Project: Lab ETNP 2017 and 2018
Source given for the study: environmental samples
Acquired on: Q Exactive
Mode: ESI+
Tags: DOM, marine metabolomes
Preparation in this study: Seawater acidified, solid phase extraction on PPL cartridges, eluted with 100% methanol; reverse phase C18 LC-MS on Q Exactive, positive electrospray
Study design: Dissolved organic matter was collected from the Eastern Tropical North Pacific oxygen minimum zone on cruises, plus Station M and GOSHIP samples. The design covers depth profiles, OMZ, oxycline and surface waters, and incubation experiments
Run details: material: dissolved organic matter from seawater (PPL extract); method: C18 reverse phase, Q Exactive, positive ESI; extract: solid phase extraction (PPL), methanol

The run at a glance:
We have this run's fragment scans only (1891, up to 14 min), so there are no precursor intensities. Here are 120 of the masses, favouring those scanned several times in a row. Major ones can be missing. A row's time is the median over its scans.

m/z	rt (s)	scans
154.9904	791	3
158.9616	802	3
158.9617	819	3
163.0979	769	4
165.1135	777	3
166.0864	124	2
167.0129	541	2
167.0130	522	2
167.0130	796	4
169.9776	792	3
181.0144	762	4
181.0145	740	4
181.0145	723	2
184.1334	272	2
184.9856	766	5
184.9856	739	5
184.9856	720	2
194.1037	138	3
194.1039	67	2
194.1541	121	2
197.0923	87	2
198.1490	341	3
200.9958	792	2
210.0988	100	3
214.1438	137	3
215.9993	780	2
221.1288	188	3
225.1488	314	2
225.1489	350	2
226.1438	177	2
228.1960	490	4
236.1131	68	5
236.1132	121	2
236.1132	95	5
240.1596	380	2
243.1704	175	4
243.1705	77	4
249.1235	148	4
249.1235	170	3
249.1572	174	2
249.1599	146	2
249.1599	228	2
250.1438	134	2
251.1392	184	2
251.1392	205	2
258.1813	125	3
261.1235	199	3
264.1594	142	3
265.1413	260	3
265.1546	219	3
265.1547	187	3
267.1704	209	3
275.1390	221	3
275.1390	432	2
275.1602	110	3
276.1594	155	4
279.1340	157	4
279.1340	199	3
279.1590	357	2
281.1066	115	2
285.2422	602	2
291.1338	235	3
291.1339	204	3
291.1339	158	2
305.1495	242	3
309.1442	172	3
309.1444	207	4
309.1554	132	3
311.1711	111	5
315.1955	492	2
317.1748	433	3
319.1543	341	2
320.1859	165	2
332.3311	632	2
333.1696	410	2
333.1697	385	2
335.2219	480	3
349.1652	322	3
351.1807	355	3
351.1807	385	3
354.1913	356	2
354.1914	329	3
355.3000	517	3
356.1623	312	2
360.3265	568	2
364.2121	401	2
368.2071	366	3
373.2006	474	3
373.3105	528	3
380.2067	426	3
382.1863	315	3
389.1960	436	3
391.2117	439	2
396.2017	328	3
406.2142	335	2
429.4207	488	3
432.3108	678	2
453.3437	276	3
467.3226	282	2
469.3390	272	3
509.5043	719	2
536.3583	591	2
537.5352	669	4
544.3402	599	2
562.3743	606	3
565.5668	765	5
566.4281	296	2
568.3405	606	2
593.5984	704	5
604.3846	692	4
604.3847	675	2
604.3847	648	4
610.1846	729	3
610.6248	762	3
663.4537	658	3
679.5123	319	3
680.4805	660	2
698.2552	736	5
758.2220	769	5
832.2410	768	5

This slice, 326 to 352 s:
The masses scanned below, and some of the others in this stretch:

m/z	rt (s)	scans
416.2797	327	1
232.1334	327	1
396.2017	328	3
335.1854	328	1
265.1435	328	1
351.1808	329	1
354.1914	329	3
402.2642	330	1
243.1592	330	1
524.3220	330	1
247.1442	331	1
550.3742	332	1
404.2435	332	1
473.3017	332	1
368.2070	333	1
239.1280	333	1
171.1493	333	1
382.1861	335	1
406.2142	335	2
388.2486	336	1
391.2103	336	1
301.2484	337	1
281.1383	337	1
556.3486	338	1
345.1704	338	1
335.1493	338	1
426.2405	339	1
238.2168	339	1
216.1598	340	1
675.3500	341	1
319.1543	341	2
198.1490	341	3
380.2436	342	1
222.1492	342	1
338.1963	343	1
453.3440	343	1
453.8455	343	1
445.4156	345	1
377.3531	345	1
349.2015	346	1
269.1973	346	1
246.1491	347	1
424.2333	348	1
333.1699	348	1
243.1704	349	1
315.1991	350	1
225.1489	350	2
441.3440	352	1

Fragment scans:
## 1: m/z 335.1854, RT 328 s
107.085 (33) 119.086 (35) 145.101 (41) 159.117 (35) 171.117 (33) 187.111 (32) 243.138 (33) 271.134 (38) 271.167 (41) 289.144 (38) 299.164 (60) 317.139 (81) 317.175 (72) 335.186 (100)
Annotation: Composition C19H27O5+; not identified further. (p = 1.00).
Fragment ions: 107.085 C8H11+ | 119.086 C9H11+ | 145.101 C11H13+ | 159.117 C12H15+ | 171.117 C13H15+ | 187.111 C13H15O+ | 243.138 C16H19O2+ | 289.144 C17H21O4+ | 299.164 C19H23O3+ | 317.175 C19H25O4+ | 335.186 precursor

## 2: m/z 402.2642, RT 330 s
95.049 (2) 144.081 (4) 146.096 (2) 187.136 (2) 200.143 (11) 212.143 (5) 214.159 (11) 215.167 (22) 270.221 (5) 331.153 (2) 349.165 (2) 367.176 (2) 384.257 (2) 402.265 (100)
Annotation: Ion C24H36NO4+, likely [M+H]+ of C24H35NO4; structure open. (p = 0.85).
Fragment ions: 95.049 C6H7O+ | 144.081 C10H10N+ | 146.096 C10H12N+ | 200.143 C14H18N+ | 212.143 C15H18N+ | 214.159 C15H20N+ | 215.167 C15H21N+• | 270.221 C19H28N+ | 402.265 precursor

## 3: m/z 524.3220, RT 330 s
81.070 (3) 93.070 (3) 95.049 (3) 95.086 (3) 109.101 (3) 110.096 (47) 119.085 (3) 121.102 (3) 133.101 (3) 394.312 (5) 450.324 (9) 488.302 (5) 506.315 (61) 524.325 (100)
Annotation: Ion C28H46NO8+, likely [M+H]+ of C28H45NO8; structure open.

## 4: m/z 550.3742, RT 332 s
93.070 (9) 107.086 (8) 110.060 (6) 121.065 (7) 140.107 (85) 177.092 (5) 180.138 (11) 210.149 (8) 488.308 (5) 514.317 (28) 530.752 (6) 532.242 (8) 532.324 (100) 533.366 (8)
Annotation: Low-mass fragments fit 140.107 C8H14NO+, 121.065 C8H9O+, 110.060 C6H8NO+, 107.086 C8H11+, 93.070 C7H9+. No confident formula. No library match.

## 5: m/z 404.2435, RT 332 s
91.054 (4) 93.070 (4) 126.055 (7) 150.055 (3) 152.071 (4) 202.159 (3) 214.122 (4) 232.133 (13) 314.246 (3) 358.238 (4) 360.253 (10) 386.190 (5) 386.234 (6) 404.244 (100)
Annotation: Ion C23H34NO5+, likely [M+H]+ of C23H33NO5; structure open. (p = 0.83).
Fragment ions: 91.054 C7H7+ | 93.070 C7H9+ | 126.055 C6H8NO2+ | 150.055 C8H8NO2+ | 152.071 C8H10NO2+ | 202.159 C14H20N+ | 214.122 C14H16NO+ | 232.133 C14H18NO2+ | 358.238 C22H32NO3+ | 360.253 C22H34NO3+ | 386.234 C23H32NO4+ | 404.244 precursor

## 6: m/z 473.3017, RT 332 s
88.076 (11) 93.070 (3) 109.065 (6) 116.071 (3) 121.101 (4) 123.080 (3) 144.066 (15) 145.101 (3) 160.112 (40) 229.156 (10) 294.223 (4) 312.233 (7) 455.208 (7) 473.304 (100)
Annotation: Ranked ion formulas (unconfirmed): C27H41N2O5+ 0.54. Under C27H41N2O5+: assigned ions: 312.233 C21H30NO+, 294.223 C21H28N+, 160.112 C11H14N+, 145.101 C11H13+, 144.066 C6H10NO3+, 123.080 C8H11O+, 116.071 C5H10NO2+, 109.065 C7H9O+, 93.070 C7H9+, 88.076 C4H10NO+. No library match.

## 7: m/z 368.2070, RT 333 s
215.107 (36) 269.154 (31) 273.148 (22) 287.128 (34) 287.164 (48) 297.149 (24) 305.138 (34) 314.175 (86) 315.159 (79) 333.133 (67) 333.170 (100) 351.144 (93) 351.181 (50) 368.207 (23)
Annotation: Composition C19H30NO6+; not identified further. (p = 0.99).
Fragment ions: 269.154 C18H21O2+ | 273.148 C17H21O3+ | 287.128 C17H19O4+ | 287.164 C18H23O3+ | 297.149 C19H21O3+ | 305.138 C17H21O5+ | 314.175 C19H24NO3+ | 315.159 C19H23O4+ | 333.170 C19H25O5+ | 351.181 C19H27O6+ | 368.207 precursor

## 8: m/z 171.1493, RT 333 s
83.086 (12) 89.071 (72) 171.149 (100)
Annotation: Ion C9H19N2O+, likely [M+H]+ of C9H18N2O; structure open. (p = 0.94).
Fragment ions: 83.086 C6H11+ | 89.071 C3H9N2O+ | 171.149 precursor
Possible structures for C9H18N2O [M+H]+ (probability): 2-amino-N-cyclohexylpropanamide, CC(N)C(=O)NC1CCCCC1 8% | 2-(methylamino)-N-(1-methylcyclopentyl)acetamide, CNCC(=O)NC1(C)CCCC1 4% | 1-Cyclohexyl-3-ethylurea, CCNC(=O)NC1CCCCC1 4% | other 84%

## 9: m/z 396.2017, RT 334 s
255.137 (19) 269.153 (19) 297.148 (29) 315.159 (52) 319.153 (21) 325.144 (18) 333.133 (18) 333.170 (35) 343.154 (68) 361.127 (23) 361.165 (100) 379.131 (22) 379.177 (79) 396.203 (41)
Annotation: Ion C20H30NO7+, likely [M+NH4]+ of C20H26O7; structure open. (p = 0.96).
Fragment ions: 269.153 C18H21O2+ | 297.148 C19H21O3+ | 315.159 C19H23O4+ | 325.144 C20H21O4+ | 333.133 C18H21O6+ | 333.170 C19H25O5+ | 343.154 C20H23O5+ | 361.165 C20H25O6+ | 396.203 precursor

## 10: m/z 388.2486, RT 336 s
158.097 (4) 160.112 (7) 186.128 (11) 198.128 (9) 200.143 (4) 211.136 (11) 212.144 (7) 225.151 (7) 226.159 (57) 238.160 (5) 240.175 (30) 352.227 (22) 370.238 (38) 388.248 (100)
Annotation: Ion C23H34NO4+, likely [M+H]+ of C23H33NO4; structure open. (p = 0.71).
Fragment ions: 158.097 C11H12N+ | 160.112 C11H14N+ | 186.128 C13H16N+ | 198.128 C14H16N+ | 200.143 C14H18N+ | 211.136 C15H17N+• | 212.144 C15H18N+ | 225.151 C16H19N+• | 226.159 C16H20N+ | 238.160 C17H20N+ | 240.175 C17H22N+ | 352.227 C23H30NO2+ | 370.238 C23H32NO3+ | 388.248 precursor

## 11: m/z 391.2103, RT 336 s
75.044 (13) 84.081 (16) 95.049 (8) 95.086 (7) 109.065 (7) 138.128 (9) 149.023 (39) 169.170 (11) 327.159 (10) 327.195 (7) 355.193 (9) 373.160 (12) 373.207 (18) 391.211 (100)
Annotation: Neutral losses: CH2O2 + H2O to 327.195. Low-mass fragments fit 169.170 C10H21N2+, 138.128 C9H16N+, 109.065 C7H9O+, 95.086 C7H11+, 95.049 C6H7O+, 84.081 C5H10N+, 75.044 C3H7O2+. Possible markers: 84.081 (lysine or pipecolate immonium). No confident formula. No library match.

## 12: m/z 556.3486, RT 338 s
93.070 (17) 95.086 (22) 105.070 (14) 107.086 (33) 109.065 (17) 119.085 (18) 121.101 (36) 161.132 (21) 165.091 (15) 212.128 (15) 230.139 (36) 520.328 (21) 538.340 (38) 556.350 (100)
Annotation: Composition C29H50NO9+; not identified further. (p = 0.97).
Fragment ions: 93.070 C7H9+ | 95.086 C7H11+ | 105.070 C8H9+ | 107.086 C8H11+ | 109.065 C7H9O+ | 119.085 C9H11+ | 161.132 C12H17+ | 165.091 C10H13O2+ | 212.128 C11H18NO3+ | 230.139 C11H20NO4+ | 520.328 C29H46NO7+ | 556.350 precursor

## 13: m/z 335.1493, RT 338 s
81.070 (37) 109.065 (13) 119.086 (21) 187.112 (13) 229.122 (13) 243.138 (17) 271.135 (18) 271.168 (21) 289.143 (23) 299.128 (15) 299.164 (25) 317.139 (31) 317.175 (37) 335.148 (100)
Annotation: Ion C18H23O6+, likely [M+H]+ of C18H22O6; structure open. (p = 0.72).
Fragment ions: 81.070 C6H9+ | 109.065 C7H9O+ | 119.086 C9H11+ | 187.112 C13H15O+ | 229.122 C15H17O2+ | 243.138 C16H19O2+ | 289.143 C17H21O4+ | 299.128 C18H19O4+ | 317.139 C18H21O5+ | 335.148 precursor

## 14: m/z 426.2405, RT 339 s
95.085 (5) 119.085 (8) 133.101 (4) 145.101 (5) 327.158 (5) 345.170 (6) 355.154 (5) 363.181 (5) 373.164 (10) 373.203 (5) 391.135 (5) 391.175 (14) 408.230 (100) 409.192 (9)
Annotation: Neutral losses: H2O to 408.230. Ranked ion formulas (unconfirmed): C22H37NO5P+ 0.76; C27H33NNaO2+ 0.15. Top candidate: [M+H]+ of C22H36NO5P. Under C22H37NO5P+: assigned ions: 408.230 C22H35NO4P+, 145.101 C11H13+, 119.085 C9H11+, 95.085 C7H11+. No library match.

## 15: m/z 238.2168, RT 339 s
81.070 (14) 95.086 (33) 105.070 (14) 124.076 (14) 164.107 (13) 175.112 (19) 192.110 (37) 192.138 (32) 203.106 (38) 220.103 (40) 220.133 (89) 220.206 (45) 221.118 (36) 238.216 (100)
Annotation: Tentative composition C15H28NO+.

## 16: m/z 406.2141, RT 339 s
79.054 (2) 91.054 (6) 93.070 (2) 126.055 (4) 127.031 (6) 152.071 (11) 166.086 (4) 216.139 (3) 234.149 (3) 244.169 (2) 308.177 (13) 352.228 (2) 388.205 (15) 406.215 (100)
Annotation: [M+H]+ of C23H32ClNO3; a weak lead is halichlorine, CC1C=CC(O)C=C(Cl)CCOC(=O)C2=CCC3CCCC4(CCCC14)N3C2 or something close to it. (p = 0.51).
Fragment ions: 79.054 C6H7+ | 91.054 C7H7+ | 93.070 C7H9+ | 126.055 C6H8NO2+ | 127.031 C7H8Cl+ | 152.071 C8H10NO2+ | 166.086 C9H12NO2+ | 216.139 C14H18NO+ | 234.149 C14H20NO2+ | 244.169 C16H22NO+ | 308.177 C18H27ClNO+ | 352.228 C23H30NO2+ | 388.205 C23H31ClNO2+ | 406.215 precursor
Possible structures for C23H32ClNO3 [M+H]+ (probability): halichlorine, CC1C=CC(O)C=C(Cl)CCOC(=O)C2=CCC3CCCC4(CCCC14)N3C2 27% | other 73%

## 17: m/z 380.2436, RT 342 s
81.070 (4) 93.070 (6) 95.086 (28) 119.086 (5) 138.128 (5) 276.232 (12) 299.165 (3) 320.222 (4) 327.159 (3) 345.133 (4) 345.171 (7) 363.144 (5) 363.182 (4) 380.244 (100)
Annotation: Ion C21H34NO5+, likely [M+H]+ of C21H33NO5; structure open. (p = 0.84).
Fragment ions: 81.070 C6H9+ | 93.070 C7H9+ | 95.086 C7H11+ | 119.086 C9H11+ | 138.128 C9H16N+ | 276.232 C18H30NO+ | 299.165 C19H23O3+ | 320.222 C19H30NO3+ | 380.244 precursor

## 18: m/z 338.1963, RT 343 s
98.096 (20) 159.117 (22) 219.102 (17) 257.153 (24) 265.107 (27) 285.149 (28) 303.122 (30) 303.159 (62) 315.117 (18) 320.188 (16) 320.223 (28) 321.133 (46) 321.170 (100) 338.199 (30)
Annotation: Composition C18H28NO5+; not identified further. (p = 1.00).
Fragment ions: 159.117 C12H15+ | 219.102 C13H15O3+ | 257.153 C17H21O2+ | 265.107 C14H17O5+ | 285.149 C18H21O3+ | 303.159 C18H23O4+ | 321.170 C18H25O5+ | 338.199 precursor

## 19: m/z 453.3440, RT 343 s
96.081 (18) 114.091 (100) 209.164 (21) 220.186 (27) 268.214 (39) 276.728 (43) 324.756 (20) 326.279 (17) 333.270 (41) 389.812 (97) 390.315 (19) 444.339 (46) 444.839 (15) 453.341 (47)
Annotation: Ion C24H45N4O4+, likely [M+H]+ of C24H44N4O4; structure open.

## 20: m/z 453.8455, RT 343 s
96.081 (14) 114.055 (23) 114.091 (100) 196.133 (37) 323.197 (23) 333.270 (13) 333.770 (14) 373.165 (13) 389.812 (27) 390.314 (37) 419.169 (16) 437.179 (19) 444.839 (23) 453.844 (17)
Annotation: Low-mass fragments fit 114.091 C6H12NO+, 114.055 C5H8NO2+, 96.081 C6H10N+. No confident formula. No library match.

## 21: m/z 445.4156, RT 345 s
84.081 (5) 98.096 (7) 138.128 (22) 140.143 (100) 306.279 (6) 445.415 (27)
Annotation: Ion C29H53N2O+, likely [M+H]+ of C29H52N2O; structure open. (p = 0.88).
Fragment ions: 84.081 C5H10N+ | 98.096 C6H12N+ | 138.128 C9H16N+ | 140.143 C9H18N+ | 306.279 C20H36NO+ | 445.415 precursor
Possible structures for C29H52N2O [M+H]+ (probability): CC(C)=CCNCCCCN(CC=C(C)C)CC1C(C)=CCC2C(C)(C)C(O)CCC12C 36% | other 64%

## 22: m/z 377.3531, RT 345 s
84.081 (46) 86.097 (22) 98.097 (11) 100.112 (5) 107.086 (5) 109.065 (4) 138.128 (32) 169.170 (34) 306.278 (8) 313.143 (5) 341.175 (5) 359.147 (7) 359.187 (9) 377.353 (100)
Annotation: Low-mass fragments fit 169.170 C10H21N2+, 138.128 C9H16N+, 109.065 C7H9O+, 107.086 C8H11+, 100.112 C6H14N+, 98.097 C6H12N+, 86.097 C5H12N+, 84.081 C5H10N+. Possible markers: 86.097 (leucine or isoleucine immonium), 84.081 (lysine or pipecolate immonium). Ranked ion formulas (unconfirmed): C24H45N2O+ 0.43. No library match.

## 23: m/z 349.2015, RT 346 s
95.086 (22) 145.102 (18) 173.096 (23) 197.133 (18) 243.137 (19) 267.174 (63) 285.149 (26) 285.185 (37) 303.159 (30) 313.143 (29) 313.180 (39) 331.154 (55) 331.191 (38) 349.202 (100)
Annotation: Ion C20H29O5+, likely [M+H]+ of C20H28O5; structure open. (p = 0.86).
Fragment ions: 95.086 C7H11+ | 145.102 C11H13+ | 173.096 C12H13O+ | 197.133 C15H17+ | 243.137 C16H19O2+ | 267.174 C19H23O+ | 285.149 C18H21O3+ | 285.185 C19H25O2+ | 303.159 C18H23O4+ | 313.180 C20H25O3+ | 331.191 C20H27O4+ | 349.202 precursor

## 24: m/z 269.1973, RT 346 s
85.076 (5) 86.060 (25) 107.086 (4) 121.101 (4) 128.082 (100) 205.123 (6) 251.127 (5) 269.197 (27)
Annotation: Formula only (level 4): C13H24N4O2, [M+H]+.
Fragment ions: 85.076 C4H9N2+ | 86.060 C4H8NO+ | 107.086 C8H11+ | 128.082 C5H10N3O+ | 269.197 precursor

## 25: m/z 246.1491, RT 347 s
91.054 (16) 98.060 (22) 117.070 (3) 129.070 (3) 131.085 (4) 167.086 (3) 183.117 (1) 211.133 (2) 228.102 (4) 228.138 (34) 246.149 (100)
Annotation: Composition C15H20NO2+; not identified further. (p = 1.00).
Fragment ions: 91.054 C7H7+ | 98.060 C5H8NO+ | 117.070 C9H9+ | 129.070 C10H9+ | 131.085 C10H11+ | 167.086 C13H11+ | 183.117 C14H15+ | 228.138 C15H18NO+ | 246.149 precursor

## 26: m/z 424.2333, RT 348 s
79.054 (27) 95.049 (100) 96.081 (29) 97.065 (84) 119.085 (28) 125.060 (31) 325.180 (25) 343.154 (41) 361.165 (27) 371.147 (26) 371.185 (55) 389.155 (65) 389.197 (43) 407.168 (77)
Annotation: Composition C22H34NO7+; not identified further. This scan alone may not settle the call. (p = 0.93).
Fragment ions: 79.054 C6H7+ | 95.049 C6H7O+ | 96.081 C6H10N+ | 97.065 C6H9O+ | 119.085 C9H11+ | 125.060 C7H9O2+ | 325.180 C21H25O3+ | 343.154 C20H23O5+ | 361.165 C20H25O6+ | 371.185 C22H27O5+ | 389.197 C22H29O6+

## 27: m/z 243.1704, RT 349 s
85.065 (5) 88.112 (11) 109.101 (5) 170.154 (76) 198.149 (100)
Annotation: Ion C12H23N2O3+, likely [M+H]+ of C12H22N2O3; structure open. (p = 0.73).
Fragment ions: 85.065 C5H9O+ | 88.112 C5H14N+ | 109.101 C8H13+ | 170.154 C10H20NO+ | 198.149 C11H20NO2+

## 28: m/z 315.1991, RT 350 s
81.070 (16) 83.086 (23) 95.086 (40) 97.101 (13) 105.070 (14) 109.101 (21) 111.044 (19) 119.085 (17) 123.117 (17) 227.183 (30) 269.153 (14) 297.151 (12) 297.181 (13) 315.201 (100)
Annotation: Low-mass fragments fit 123.117 C9H15+, 111.044 C6H7O2+, 109.101 C8H13+, 105.070 C8H9+, 97.101 C7H13+, 95.086 C7H11+, 83.086 C6H11+, 81.070 C6H9+. Ranked ion formulas (unconfirmed): C17H31O3S+ 0.36. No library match.

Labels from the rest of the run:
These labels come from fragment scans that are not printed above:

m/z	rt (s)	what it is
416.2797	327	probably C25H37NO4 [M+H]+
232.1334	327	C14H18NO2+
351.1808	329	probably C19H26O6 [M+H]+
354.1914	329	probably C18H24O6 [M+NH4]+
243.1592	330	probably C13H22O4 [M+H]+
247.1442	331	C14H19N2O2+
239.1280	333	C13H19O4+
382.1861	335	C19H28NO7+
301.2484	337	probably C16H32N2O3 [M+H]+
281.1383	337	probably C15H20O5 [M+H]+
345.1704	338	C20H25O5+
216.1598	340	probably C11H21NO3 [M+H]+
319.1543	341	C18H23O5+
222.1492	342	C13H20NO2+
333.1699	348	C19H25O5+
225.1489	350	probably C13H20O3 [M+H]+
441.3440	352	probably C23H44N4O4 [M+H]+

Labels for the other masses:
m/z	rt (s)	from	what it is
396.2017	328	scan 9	probably C20H26O7 [M+NH4]+
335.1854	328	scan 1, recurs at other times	C19H27O5+ (perhaps background, or a peak's tail)
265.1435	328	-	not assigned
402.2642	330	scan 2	probably C24H35NO4 [M+H]+
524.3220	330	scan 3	probably C28H45NO8 [M+H]+
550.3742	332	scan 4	not assigned
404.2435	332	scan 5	probably C23H33NO5 [M+H]+
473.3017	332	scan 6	not assigned
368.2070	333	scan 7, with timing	probably [M+NH4]+ of the molecule that gives 351.1808 (C19H26O6)
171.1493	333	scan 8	probably C9H18N2O [M+H]+
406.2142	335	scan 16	tentatively halichlorine or an isomer, C23H32ClNO3 [M+H]+
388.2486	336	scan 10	probably C23H33NO4 [M+H]+
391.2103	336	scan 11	not assigned
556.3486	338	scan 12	C29H50NO9+
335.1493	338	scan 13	probably C18H22O6 [M+H]+
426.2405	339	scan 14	not assigned
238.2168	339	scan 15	tentatively C15H28NO+
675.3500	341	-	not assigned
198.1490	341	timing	probably [M+H-H2O]+ of the molecule that gives 216.1598 (C11H21NO3)
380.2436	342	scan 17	probably C21H33NO5 [M+H]+
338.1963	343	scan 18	C18H28NO5+
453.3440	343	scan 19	probably C24H44N4O4 [M+H]+
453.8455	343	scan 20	not assigned
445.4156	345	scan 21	probably C29H52N2O [M+H]+
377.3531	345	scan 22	not assigned
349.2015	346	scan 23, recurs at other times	probably C20H28O5 [M+H]+ (perhaps background, or a peak's tail)
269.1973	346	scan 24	probably C13H24N4O2 [M+H]+
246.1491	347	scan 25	C15H20NO2+
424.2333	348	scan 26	probably C22H34NO7+
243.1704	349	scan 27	probably C12H22N2O3 [M+H]+
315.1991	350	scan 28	not assigned

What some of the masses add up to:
- At 329 s, 2 masses probably come from one molecule, C19H26O6: 351.1808 [M+H]+ and 368.2070 [M+NH4]+.
- At 340 s, 2 masses probably come from one molecule, C11H21NO3: 216.1598 [M+H]+ and 198.1490 [M+H-H2O]+.